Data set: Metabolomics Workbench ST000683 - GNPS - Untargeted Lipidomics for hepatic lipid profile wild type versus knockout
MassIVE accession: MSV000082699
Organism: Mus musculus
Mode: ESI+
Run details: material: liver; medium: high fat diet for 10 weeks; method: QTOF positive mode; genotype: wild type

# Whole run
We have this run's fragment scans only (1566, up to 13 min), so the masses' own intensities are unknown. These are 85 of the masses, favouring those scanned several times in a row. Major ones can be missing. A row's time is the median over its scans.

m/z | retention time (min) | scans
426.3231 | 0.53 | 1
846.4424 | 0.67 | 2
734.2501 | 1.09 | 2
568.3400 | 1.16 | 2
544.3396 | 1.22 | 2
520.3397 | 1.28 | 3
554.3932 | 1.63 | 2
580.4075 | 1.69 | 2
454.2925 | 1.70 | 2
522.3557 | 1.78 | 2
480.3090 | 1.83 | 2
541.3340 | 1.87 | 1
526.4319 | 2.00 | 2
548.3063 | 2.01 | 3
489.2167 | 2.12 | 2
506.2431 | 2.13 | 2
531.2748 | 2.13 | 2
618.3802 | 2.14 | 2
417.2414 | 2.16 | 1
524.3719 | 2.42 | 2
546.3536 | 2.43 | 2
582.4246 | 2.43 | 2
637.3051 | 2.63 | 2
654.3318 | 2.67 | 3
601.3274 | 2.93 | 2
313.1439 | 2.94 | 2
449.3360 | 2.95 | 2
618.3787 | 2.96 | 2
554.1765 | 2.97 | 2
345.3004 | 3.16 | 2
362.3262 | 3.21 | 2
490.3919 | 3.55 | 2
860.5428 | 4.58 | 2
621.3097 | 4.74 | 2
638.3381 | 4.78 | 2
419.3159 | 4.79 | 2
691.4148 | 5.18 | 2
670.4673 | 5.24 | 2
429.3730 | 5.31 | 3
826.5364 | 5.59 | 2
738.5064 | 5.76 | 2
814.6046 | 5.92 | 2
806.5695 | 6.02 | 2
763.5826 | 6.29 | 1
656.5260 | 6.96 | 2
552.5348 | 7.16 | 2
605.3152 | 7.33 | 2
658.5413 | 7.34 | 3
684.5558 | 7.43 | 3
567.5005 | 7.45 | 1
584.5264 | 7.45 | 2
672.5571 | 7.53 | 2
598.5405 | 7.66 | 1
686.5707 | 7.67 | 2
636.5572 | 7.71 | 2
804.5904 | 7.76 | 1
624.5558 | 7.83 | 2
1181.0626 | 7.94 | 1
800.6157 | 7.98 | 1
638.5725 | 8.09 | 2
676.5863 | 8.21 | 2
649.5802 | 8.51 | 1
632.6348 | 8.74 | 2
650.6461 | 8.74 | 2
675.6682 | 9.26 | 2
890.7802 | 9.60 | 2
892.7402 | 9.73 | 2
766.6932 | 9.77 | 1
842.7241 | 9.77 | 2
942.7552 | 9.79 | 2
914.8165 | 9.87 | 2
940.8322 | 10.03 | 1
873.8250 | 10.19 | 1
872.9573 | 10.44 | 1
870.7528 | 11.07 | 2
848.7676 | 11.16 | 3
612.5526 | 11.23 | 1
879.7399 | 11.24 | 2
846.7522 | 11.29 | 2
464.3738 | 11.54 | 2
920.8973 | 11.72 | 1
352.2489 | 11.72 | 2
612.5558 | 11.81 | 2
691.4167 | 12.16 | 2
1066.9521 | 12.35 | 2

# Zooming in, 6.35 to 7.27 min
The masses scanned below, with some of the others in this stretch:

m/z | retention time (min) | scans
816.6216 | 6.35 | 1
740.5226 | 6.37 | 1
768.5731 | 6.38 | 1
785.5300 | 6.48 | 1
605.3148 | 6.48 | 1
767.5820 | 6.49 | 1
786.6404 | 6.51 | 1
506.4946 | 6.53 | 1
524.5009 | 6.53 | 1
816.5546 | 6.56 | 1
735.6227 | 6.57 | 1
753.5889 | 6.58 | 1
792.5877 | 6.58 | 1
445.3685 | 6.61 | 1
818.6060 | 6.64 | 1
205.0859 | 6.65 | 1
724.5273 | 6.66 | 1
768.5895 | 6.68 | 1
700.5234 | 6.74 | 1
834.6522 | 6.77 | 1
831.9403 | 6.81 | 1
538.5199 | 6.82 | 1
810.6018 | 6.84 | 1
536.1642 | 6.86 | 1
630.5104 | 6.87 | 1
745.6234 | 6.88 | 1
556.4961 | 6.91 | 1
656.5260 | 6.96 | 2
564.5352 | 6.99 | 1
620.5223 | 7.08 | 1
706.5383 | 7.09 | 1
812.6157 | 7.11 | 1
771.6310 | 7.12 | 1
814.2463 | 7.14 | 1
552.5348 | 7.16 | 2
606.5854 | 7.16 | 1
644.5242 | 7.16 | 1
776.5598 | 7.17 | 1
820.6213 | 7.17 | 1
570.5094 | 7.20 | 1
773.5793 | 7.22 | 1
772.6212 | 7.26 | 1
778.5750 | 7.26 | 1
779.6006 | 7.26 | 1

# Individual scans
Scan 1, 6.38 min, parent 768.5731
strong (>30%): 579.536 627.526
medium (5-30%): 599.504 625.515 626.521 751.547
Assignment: PG 34:0, C40H79O10P, [M+NH4]+; phosphatidylglycerol (or its isomer BMP) by its class-specific fragments.
Peak formulas, by exact mass:
  579.536: C37H71O4+
  599.504: C39H67O4+
  625.515: C34H74O7P+
  751.547: C40H80O10P+ (NH3 lost)

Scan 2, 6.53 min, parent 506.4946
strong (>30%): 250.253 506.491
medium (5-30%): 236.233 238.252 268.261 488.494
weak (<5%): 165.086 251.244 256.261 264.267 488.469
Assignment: Tentatively the lipid Cer 33:1;O2 (C33H65NO3, [M+H-H2O]+). Another ion of the same compound would help confirm this. Estimated probability 0.55.
Peak formulas, by exact mass:
  238.252: C16H32N+
  250.253: C17H32N+
  506.491: C33H64NO2+ precursor

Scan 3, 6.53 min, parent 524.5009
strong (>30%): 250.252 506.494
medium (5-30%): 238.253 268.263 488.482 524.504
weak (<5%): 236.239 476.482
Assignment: Tentatively the lipid Cer 33:1;O2 (C33H65NO3, [M+H]+). Estimated probability 0.52.
Peak formulas, by exact mass:
  236.239: C16H30N+
  238.253: C16H32N+
  250.252: C17H32N+
  268.263: C17H34NO+
  488.482: C33H62NO+ (2 H2O lost)
  506.494: C33H64NO2+ (H2O lost)
  524.504: C33H66NO3+ precursor

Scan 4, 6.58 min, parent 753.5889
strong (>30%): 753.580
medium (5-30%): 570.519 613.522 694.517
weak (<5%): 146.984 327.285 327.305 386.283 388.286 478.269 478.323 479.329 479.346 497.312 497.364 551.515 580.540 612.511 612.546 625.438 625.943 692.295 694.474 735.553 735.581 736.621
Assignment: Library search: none. No confident formula. Precursor loses H2O to 735.581, C3H9N to 694.517.

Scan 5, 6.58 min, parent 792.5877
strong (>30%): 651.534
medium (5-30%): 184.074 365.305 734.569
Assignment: Probably PC O-38:6, C46H82NO7P, as [M+H]+. A better scan would help confirm this. Estimated probability 0.75.
Peak formulas, by exact mass:
  184.074: C5H15NO4P+
  365.305: C23H41O3+

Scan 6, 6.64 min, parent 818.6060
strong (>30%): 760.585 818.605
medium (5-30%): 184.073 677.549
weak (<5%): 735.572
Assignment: Tentative composition C48H85NO7P+.

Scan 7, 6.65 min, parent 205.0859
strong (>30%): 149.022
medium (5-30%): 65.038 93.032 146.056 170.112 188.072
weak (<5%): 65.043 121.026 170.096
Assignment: Composition C12H13O3+; not identified further. A better scan would help confirm this. Much of the strong signal is not assigned to this ion.

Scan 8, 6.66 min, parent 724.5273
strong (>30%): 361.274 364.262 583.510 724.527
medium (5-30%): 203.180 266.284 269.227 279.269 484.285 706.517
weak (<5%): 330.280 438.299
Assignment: Tentatively the lipid PE O-36:5 (C41H74NO7P, [M+H]+). Estimated probability 0.59.
Peak formulas, by exact mass:
  203.180: C15H23+
  266.284: C18H36N+
  269.227: C20H29+
  279.269: C19H35O+
  361.274: C23H37O3+
  484.285: C25H43NO6P+
  583.510: C39H67O3+
  706.517: C41H73NO6P+ (H2O lost)
  724.527: C41H75NO7P+ precursor

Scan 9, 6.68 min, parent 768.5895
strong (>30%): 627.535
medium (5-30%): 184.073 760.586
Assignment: Likely formula C44H82NO7P ([M+H]+, ion C44H83NO7P+). Estimated probability 0.75.
Peak formulas, by exact mass:
  184.073: C5H15NO4P+
  627.535: C41H71O4+

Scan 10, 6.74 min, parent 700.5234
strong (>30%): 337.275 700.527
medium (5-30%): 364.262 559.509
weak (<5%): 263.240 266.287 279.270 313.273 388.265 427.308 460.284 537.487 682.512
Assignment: Tentatively the lipid PE O-34:3 (C39H74NO7P, [M+H]+). Estimated probability 0.58.
Peak formulas, by exact mass:
  313.273: C19H37O3+
  337.275: C21H37O3+
  460.284: C23H43NO6P+
  537.487: C34H65O4+
  559.509: C37H67O3+
  700.527: C39H75NO7P+ precursor

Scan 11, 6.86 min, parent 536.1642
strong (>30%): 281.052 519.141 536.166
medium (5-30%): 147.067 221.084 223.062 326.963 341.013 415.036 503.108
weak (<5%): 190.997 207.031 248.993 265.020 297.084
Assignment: Reads as siloxane background ion. Estimated probability 0.95.

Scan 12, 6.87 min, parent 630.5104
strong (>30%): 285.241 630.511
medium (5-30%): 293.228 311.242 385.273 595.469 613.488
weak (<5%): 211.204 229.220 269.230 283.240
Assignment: diacylglycerol; DG 14:0_22:6; C39H64O5; [M+NH4]+. Double-bond positions are not determined.
Peak formulas, by exact mass:
  285.241: C17H33O3+
  293.228: C22H29+
  385.273: C25H37O3+
  595.469: C39H63O4+ (H2O + NH3 lost)
  630.511: C39H68NO5+ precursor

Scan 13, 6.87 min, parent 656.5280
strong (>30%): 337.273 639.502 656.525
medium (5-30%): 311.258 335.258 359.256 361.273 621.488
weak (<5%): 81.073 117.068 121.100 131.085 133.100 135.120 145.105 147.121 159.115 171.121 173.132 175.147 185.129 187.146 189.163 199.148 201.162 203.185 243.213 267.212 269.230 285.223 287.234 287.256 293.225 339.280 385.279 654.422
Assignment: Fragments are those of a diacylglycerol. Mass fits DG 38:7, C41H66O5, as [M+NH4]+.
Peak formulas, by exact mass:
  175.147: C13H19+
  267.212: C20H27+
  285.223: C20H29O+
  293.225: C22H29+
  311.258: C19H35O3+
  335.258: C21H35O3+
  337.273: C21H37O3+
  359.256: C23H35O3+
  361.273: C23H37O3+
  621.488: C41H65O4+ (H2O + NH3 lost)
  639.502: C41H67O5+ (NH3 lost)
  656.525: C41H70NO5+ precursor

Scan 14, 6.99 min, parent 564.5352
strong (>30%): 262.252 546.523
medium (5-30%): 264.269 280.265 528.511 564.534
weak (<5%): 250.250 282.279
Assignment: Tentatively the lipid Cer 36:2;O2 (C36H69NO3, [M+H]+). Estimated probability 0.58.
Peak formulas, by exact mass:
  262.252: C18H32N+
  264.269: C18H34N+
  280.265: C18H34NO+
  528.511: C36H66NO+ (2 H2O lost)
  546.523: C36H68NO2+ (H2O lost)
  564.534: C36H70NO3+ precursor

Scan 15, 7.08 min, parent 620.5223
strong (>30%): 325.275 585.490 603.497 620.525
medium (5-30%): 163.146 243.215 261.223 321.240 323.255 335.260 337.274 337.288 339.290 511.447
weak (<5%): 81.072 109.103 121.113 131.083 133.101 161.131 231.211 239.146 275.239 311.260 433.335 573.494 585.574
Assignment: Lipid: DG 35:4 (C38H66O5, [M+NH4]+).
Peak formulas, by exact mass:
  161.131: C12H17+
  261.223: C18H29O+
  311.260: C19H35O3+
  325.275: C20H37O3+
  335.260: C21H35O3+
  337.274: C21H37O3+
  337.288: C25H37+
  339.290: C21H39O3+
  511.447: C35H59O2+
  585.490: C38H65O4+ (H2O + NH3 lost)
  603.497: C38H67O5+ (NH3 lost)
  620.525: C38H70NO5+ precursor

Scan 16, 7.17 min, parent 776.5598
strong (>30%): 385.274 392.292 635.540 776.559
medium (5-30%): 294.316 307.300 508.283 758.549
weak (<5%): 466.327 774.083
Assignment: Tentatively the lipid PE O-40:7 (C45H78NO7P, [M+H]+). Estimated probability 0.51.
Peak formulas, by exact mass:
  294.316: C20H40N+
  307.300: C21H39O+
  508.283: C27H43NO6P+
  635.540: C43H71O3+
  758.549: C45H77NO6P+ (H2O lost)
  776.559: C45H79NO7P+ precursor

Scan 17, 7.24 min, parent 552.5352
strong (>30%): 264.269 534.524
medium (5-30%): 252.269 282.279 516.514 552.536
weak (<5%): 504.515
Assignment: [M+H]+ of Cer 18:1;O2/17:0, C35H69NO3 (rule-based lipid annotation).
Peak formulas, by exact mass:
  252.269: C17H34N+
  264.269: C18H34N+
  282.279: C18H36NO+
  516.514: C35H66NO+ (2 H2O lost)
  534.524: C35H68NO2+ (H2O lost)
  552.536: C35H70NO3+ precursor

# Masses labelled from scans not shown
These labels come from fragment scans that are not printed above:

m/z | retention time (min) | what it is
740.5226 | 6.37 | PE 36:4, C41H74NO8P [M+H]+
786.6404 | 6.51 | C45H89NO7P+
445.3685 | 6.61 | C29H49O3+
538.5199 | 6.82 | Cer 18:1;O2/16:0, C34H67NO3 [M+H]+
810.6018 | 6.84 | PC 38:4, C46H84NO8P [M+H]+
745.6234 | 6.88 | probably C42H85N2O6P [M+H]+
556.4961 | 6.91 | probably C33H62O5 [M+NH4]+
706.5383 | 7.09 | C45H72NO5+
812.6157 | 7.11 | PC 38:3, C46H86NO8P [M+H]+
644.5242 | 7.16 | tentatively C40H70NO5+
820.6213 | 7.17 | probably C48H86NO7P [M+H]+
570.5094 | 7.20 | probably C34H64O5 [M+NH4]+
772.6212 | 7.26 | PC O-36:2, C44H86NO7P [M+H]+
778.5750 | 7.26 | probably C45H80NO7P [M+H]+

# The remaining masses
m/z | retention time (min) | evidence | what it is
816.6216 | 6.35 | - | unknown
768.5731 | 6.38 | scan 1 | PG 34:0 or its isomer BMP, C40H79O10P [M+NH4]+
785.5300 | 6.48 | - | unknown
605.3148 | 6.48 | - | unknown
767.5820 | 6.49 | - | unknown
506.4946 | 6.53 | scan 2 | tentatively Cer 33:1;O2, C33H65NO3 [M+H-H2O]+
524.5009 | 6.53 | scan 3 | tentatively Cer 33:1;O2, C33H65NO3 [M+H]+
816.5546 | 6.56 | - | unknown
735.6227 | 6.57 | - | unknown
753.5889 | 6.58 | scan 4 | unknown
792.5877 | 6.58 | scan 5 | likely PC O-38:6, C46H82NO7P [M+H]+
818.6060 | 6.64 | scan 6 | tentatively C48H85NO7P+
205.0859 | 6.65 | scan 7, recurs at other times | probably C12H13O3+ (the spectrum may be mixed) (perhaps background, or a peak's tail)
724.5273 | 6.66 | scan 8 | tentatively PE O-36:5, C41H74NO7P [M+H]+
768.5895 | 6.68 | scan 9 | probably C44H82NO7P [M+H]+
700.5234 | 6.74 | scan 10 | tentatively PE O-34:3, C39H74NO7P [M+H]+
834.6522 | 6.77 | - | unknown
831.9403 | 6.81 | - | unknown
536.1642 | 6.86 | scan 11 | probably a siloxane background ion
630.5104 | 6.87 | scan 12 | DG 14:0_22:6, C39H64O5 [M+NH4]+
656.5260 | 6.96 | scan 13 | DG 38:7, C41H66O5 [M+NH4]+
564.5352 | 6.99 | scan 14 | tentatively Cer 36:2;O2, C36H69NO3 [M+H]+
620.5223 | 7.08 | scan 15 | DG 35:4, C38H66O5 [M+NH4]+
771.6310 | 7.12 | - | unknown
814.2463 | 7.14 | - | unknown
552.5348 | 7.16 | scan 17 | Cer 18:1;O2/17:0, C35H69NO3 [M+H]+
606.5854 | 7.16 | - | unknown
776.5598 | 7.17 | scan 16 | tentatively PE O-40:7, C45H78NO7P [M+H]+
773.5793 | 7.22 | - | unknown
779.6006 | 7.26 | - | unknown